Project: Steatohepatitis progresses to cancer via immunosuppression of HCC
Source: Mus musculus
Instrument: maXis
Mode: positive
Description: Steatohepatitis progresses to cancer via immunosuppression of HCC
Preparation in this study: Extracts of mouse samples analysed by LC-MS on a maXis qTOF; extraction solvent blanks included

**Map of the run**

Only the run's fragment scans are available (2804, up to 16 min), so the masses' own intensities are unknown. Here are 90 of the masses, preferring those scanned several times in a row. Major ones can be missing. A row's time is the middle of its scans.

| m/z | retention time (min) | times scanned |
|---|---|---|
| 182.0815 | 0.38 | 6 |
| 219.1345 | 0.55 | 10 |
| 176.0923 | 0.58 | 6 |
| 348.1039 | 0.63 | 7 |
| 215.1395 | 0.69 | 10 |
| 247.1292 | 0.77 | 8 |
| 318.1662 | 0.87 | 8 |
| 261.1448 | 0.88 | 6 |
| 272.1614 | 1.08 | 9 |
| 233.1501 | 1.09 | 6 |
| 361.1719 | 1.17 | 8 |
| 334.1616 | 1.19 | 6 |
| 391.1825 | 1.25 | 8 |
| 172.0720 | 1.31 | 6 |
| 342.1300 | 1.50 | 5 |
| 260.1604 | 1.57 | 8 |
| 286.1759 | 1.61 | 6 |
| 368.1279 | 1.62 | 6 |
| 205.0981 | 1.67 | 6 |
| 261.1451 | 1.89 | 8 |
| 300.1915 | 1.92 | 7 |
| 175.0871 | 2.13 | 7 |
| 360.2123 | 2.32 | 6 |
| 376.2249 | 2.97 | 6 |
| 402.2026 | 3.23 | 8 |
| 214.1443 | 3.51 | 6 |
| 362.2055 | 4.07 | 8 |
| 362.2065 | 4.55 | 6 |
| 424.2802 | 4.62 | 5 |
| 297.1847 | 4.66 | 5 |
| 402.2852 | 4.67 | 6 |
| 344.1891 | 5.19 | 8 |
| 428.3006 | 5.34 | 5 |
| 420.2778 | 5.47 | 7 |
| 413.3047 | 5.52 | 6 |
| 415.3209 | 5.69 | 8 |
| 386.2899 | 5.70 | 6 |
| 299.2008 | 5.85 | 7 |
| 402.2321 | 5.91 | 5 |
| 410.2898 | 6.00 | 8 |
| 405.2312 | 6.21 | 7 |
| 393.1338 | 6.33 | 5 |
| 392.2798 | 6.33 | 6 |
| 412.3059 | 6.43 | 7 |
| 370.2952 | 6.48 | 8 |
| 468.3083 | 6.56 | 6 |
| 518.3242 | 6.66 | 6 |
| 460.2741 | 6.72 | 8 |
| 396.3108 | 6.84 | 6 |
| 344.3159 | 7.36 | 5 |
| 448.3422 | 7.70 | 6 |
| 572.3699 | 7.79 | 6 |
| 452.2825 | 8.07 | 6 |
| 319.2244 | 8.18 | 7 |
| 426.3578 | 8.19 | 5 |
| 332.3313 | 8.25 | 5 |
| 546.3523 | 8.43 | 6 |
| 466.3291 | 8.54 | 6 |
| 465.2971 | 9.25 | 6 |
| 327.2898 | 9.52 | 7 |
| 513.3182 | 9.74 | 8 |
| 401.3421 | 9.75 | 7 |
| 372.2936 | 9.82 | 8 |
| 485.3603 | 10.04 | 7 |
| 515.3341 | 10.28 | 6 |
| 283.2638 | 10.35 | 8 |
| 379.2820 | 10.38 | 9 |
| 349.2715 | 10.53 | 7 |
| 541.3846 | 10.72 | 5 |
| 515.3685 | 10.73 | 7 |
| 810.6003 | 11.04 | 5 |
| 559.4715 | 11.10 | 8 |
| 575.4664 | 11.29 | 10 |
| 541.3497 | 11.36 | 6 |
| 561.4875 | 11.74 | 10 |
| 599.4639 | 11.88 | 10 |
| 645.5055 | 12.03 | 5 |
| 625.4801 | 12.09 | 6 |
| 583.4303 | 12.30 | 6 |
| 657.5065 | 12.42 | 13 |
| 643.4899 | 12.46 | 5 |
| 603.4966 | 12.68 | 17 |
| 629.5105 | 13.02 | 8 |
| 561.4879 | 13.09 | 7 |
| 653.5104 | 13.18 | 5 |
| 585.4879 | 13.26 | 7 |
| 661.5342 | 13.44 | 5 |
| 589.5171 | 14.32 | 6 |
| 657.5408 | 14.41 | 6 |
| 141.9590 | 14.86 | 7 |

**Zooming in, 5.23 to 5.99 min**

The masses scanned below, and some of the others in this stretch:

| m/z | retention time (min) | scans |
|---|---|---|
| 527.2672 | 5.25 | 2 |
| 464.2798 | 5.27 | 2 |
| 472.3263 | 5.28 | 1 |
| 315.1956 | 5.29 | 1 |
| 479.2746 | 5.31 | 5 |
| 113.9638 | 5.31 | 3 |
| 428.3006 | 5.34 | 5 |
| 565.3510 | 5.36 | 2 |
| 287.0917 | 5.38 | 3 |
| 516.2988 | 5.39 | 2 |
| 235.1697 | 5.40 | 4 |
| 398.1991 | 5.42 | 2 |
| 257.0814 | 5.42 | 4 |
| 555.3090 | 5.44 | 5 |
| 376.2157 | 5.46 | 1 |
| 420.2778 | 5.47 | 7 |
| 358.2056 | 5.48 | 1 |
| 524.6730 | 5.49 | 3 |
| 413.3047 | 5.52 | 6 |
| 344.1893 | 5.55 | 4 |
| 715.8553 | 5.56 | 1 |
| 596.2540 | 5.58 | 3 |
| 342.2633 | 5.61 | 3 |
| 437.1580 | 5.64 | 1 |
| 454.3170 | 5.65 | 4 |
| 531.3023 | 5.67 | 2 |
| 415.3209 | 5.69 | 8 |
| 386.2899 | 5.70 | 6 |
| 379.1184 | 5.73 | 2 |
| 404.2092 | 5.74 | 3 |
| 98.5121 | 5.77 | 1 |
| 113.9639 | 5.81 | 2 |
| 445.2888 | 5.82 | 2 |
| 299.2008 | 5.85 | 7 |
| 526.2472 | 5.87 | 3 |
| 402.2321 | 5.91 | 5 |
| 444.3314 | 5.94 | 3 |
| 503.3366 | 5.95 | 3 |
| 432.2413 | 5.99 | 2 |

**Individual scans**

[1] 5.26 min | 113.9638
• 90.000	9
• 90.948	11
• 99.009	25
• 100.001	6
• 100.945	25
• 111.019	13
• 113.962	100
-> Likely iron adduct ion: FeC2H4NO+. Estimated probability 0.97.

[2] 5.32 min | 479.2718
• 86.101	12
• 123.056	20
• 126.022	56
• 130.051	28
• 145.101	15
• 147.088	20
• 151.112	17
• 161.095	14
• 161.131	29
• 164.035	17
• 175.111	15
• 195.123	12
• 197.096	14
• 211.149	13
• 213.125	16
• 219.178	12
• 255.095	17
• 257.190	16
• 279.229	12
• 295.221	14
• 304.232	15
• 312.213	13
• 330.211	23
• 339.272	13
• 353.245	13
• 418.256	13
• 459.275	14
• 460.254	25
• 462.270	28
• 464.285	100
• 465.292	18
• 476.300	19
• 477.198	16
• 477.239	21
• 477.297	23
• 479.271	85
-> Small ions: 151.112 C10H15O+, 145.101 C11H13+, 123.056 C6H7N2O+.

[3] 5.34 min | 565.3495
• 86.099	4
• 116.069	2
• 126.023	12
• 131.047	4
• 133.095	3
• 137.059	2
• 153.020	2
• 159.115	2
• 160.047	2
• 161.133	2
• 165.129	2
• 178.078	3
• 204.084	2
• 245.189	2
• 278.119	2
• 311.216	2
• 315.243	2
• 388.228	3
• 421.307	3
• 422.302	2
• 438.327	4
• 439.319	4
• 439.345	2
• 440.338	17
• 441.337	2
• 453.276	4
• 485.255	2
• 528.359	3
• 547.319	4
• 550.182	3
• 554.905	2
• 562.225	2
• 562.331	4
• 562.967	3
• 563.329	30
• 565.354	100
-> Tentative composition C27H53N2O8S+. This scan alone may not settle the call.

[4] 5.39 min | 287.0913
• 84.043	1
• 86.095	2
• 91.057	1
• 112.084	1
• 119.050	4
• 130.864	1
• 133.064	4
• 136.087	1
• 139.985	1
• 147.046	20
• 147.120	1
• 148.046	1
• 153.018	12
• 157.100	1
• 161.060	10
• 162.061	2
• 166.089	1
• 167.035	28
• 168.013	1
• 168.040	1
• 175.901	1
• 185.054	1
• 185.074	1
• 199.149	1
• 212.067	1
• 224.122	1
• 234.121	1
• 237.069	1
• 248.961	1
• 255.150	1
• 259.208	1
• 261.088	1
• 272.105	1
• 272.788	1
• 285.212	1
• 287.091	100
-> Composition C16H15O5+; not identified further. This scan alone may not settle the call.

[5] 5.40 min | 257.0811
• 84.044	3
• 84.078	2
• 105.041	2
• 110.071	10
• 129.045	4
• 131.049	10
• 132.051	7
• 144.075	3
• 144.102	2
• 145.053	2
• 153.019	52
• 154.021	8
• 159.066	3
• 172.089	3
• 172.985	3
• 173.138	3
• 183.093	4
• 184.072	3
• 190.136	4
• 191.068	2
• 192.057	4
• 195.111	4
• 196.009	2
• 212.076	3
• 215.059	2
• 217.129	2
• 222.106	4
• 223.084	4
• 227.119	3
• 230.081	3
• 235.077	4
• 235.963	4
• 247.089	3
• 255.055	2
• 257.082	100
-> [M+H]+ of C15H12O4; a weak lead is Pinocembrin, O=C1CC(c2ccccc2)Oc2cc(O)cc(O)c21 or something close to it. Estimated probability 0.54.
Peak formulas, by exact mass:
257.082: C15H13O4+ (precursor)
153.019: C7H5O4+
131.049: C9H7O+
Possible structures for C15H12O4 [M+H]+ (probability):
Pinocembrin, O=C1CC(c2ccccc2)Oc2cc(O)cc(O)c21 0.34
something else 0.66

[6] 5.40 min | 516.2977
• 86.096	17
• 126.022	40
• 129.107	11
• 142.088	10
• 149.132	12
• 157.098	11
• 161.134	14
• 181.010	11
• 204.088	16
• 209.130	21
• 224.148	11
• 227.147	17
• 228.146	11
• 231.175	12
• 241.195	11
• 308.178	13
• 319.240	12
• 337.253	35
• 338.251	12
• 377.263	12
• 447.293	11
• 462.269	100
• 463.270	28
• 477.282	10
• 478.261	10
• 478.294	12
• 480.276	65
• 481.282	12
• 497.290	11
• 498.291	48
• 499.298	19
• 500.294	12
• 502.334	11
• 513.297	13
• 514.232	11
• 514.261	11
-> Composition C26H46NO7S+; not identified further. Estimated probability 1.00.
Peak formulas, by exact mass:
499.298: C26H45NO6S+•
498.291: C26H44NO6S+
480.276: C26H42NO5S+
462.269: C26H40NO4S+
338.251: C20H36NOS+
337.253: C24H33O+
241.195: C18H25+
231.175: C16H23O+
227.147: C13H23OS+
224.148: C13H22NS+
149.132: C11H17+
126.022: C2H8NO3S+
86.096: C5H12N+
Possible structures for C26H45NO7S [M+H]+ (probability):
taurohyocholic acid, CC(CCC(=O)NCCS(=O)(=O)O)C1CCC2C3C(O)C(O)C4CC(O)CCC4(C)C3CCC12C 0.10
CC(CCC(=O)NCCS(=O)(=O)O)C1CCC2C3(O)CCC4CC(O)CCC4(C)C3CC(O)C12C 0.05
something else 0.85

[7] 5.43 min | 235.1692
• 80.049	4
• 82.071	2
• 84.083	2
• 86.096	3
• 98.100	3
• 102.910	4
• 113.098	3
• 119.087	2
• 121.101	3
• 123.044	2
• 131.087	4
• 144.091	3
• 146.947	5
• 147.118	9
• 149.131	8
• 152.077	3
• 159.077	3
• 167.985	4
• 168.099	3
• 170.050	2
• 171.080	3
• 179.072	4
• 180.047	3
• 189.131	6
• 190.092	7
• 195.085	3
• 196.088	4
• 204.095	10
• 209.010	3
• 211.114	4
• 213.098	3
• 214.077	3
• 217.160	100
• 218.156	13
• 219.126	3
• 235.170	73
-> Composition C15H23O2+; not identified further. This scan alone may not settle the call.

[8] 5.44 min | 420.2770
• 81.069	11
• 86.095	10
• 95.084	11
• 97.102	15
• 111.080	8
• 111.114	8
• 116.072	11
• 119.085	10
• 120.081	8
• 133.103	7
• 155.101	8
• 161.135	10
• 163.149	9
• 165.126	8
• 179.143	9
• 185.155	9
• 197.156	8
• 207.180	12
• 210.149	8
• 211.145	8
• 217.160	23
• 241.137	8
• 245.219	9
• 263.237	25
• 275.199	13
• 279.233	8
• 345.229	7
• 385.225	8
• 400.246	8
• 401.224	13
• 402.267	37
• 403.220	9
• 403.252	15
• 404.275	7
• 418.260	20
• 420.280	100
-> Tentative composition C21H42NO5S+. This scan alone may not settle the call.

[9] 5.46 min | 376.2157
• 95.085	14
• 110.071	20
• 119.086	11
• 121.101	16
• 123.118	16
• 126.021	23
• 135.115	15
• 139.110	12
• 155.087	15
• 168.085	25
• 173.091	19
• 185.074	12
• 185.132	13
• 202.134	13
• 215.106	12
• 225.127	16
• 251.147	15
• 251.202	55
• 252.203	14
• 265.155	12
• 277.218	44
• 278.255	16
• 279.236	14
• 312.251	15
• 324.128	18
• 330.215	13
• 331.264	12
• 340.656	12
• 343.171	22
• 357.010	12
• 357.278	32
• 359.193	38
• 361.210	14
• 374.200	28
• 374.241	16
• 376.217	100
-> Tentative composition C18H34NO5S+. This scan alone may not settle the call.

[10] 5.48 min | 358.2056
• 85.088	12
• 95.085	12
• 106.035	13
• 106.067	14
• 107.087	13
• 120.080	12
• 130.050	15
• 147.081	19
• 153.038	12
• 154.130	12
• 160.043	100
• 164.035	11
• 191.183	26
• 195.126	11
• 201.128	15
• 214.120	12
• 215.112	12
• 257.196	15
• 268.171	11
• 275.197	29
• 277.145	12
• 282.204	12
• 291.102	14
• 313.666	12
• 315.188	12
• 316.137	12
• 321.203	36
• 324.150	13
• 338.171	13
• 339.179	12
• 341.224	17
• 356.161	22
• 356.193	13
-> Small ions: 130.050 C5H8NO3+, 95.085 C7H11+.

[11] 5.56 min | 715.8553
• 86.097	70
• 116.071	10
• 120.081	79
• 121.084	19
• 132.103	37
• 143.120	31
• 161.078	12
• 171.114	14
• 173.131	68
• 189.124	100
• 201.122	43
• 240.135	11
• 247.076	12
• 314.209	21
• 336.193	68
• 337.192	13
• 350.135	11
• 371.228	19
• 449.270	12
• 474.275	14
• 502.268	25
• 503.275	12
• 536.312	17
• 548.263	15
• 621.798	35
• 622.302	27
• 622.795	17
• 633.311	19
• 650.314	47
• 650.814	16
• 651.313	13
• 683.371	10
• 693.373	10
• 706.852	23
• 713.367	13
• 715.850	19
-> Small ions: 120.081 C8H10N+, 116.071 C5H10NO2+, 86.097 C5H12N+. Possible markers: 120.081 (phenylalanine immonium), 86.097 (leucine or isoleucine immonium).

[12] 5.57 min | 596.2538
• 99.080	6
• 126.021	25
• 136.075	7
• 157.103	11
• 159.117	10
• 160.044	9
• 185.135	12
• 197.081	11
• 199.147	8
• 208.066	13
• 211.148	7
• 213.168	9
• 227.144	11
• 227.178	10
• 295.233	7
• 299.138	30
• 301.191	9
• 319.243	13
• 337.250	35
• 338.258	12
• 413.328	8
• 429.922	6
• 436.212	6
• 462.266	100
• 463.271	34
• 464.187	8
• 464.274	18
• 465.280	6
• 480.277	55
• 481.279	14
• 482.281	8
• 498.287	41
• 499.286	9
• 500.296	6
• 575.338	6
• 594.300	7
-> [M+H]+ of C26H45NO10S2; a weak lead is 3-Sulfocholyltaurine, CC(CCC(=O)NCCS(=O)(=O)O)C1CCC2C3C(O)CC4CC(OS(=O)(=O)O)CCC4(C)C3CC(O)C12C or something close to it. Estimated probability 0.52.
Peak formulas, by exact mass:
413.328: C24H45O5+
319.243: C24H31+
299.138: C15H25NOS2+•
213.168: C13H25S+
211.148: C16H19+
197.081: C10H13O4+
160.044: C6H10NO2S+
159.117: C12H15+
136.075: C8H10NO+
126.021: C2H8NO3S+
99.080: C6H11O+
Possible structures for C26H45NO10S2 [M+H]+ (probability):
3-Sulfocholyltaurine, CC(CCC(=O)NCCS(=O)(=O)O)C1CCC2C3C(O)CC4CC(OS(=O)(=O)O)CCC4(C)C3CC(O)C12C 0.32
CC(CCC(=O)NCCS(=O)(=O)O)C1CCC2C3C(OS(=O)(=O)O)CC4CC(O)CCC4(C)C3CC(O)C12C 0.07
CC(CCC(=O)NCCS(=O)(=O)O)C1CCC2C3C(OS(=O)(=O)O)C(O)C4CC(O)CCC4(C)C3CCC12C 0.03
something else 0.58

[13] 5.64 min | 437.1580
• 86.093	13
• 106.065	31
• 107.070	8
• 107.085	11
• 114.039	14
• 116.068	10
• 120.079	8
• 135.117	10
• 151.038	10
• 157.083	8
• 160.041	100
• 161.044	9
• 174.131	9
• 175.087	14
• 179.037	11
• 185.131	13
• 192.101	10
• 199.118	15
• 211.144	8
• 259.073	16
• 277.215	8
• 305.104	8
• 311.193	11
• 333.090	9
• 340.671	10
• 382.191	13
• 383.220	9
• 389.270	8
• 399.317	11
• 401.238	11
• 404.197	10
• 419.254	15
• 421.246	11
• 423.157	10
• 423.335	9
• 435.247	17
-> Small ions: 135.117 C10H15+, 107.085 C8H11+, 106.065 C7H8N+.

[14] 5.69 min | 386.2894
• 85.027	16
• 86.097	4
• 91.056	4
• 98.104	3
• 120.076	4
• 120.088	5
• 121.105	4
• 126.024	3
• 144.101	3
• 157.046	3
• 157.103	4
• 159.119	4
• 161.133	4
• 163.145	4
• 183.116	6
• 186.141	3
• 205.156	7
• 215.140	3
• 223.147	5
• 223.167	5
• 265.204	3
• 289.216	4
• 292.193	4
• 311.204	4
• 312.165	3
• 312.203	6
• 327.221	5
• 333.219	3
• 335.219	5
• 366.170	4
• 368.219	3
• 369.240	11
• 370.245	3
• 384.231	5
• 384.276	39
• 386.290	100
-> Fragments are those of a acylcarnitine. Mass fits CAR 14:1;O, C21H39NO5, as [M+H]+. The places of the oxygens and of any double bond are not determined.
Peak formulas, by exact mass:
386.290: C21H40NO5+ (precursor)
289.216: C19H29O2+
161.133: C12H17+
144.101: C7H14NO2+
86.097: C5H12N+
85.027: C4H5O2+

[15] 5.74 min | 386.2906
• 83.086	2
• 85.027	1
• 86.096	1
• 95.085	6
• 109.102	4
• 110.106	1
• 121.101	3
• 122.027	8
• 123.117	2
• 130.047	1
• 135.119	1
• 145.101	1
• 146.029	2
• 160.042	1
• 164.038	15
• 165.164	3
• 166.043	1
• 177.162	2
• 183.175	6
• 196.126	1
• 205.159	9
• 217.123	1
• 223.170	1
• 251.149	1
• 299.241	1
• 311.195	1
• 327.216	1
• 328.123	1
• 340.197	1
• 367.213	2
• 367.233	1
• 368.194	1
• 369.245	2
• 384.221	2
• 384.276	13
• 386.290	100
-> Tentative composition C21H40NO5+.

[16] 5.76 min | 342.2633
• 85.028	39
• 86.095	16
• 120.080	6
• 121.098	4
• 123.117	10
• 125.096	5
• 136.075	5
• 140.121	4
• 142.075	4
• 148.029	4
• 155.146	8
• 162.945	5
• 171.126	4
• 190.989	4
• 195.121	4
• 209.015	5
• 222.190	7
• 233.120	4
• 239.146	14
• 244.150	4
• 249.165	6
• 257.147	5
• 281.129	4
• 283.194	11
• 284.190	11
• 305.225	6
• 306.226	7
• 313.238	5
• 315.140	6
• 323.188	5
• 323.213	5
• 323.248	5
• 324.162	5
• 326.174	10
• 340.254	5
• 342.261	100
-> Small ions: 123.117 C9H15+, 120.080 C8H10N+.

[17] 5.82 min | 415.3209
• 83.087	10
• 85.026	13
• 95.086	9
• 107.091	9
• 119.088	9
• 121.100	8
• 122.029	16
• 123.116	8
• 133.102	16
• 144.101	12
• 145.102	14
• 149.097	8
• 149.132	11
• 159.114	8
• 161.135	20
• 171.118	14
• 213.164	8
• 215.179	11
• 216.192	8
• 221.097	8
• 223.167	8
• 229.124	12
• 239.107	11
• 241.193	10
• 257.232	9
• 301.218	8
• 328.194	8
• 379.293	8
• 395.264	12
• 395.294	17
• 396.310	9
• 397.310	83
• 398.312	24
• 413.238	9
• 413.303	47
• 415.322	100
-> Composition C27H43O3+; not identified further.

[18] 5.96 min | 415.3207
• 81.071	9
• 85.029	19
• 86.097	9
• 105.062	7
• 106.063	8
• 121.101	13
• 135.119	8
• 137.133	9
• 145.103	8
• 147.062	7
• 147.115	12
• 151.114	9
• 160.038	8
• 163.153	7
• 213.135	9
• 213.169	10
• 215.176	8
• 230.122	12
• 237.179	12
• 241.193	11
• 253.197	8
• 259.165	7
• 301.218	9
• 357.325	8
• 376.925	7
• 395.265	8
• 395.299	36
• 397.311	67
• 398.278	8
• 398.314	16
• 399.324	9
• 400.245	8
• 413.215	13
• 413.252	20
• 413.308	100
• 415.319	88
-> C27H43O3+; most likely C27H42O3 as [M+H]+. No structure assigned.

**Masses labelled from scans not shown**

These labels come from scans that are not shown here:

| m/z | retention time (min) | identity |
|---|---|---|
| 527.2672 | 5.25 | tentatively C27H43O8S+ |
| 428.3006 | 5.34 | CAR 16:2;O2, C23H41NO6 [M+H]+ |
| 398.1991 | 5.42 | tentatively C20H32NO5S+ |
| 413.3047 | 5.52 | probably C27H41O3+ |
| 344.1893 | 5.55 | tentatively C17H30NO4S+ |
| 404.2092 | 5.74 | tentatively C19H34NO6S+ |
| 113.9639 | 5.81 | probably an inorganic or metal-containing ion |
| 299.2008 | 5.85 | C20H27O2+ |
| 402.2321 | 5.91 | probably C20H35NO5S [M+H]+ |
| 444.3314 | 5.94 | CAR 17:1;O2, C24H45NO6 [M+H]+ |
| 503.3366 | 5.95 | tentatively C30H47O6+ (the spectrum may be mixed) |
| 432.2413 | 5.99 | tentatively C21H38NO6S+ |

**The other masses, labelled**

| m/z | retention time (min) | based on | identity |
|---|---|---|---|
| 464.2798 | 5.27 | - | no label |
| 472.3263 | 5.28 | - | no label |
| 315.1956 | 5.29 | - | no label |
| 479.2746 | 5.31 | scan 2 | no label |
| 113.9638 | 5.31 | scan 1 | probably an iron adduct ion |
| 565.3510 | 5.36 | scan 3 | tentatively C27H53N2O8S+ |
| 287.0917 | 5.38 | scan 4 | probably C16H15O5+ |
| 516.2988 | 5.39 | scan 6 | C26H46NO7S+ |
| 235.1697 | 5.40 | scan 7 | probably C15H23O2+ |
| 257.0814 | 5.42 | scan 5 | tentatively Pinocembrin or an isomer, C15H12O4 [M+H]+ |
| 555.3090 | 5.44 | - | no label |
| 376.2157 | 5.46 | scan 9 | tentatively C18H34NO5S+ |
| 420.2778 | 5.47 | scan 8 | tentatively C21H42NO5S+ |
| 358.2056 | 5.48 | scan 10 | no label |
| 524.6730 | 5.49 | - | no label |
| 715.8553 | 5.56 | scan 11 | no label |
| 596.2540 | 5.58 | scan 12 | tentatively 3-Sulfocholyltaurine or an isomer, C26H45NO10S2 [M+H]+ |
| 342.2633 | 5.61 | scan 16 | no label |
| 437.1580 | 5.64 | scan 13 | no label |
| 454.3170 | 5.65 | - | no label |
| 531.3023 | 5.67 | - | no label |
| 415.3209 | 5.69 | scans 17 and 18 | probably C27H42O3 [M+H]+ |
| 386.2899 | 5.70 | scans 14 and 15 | CAR 14:1;O, C21H39NO5 [M+H]+ |
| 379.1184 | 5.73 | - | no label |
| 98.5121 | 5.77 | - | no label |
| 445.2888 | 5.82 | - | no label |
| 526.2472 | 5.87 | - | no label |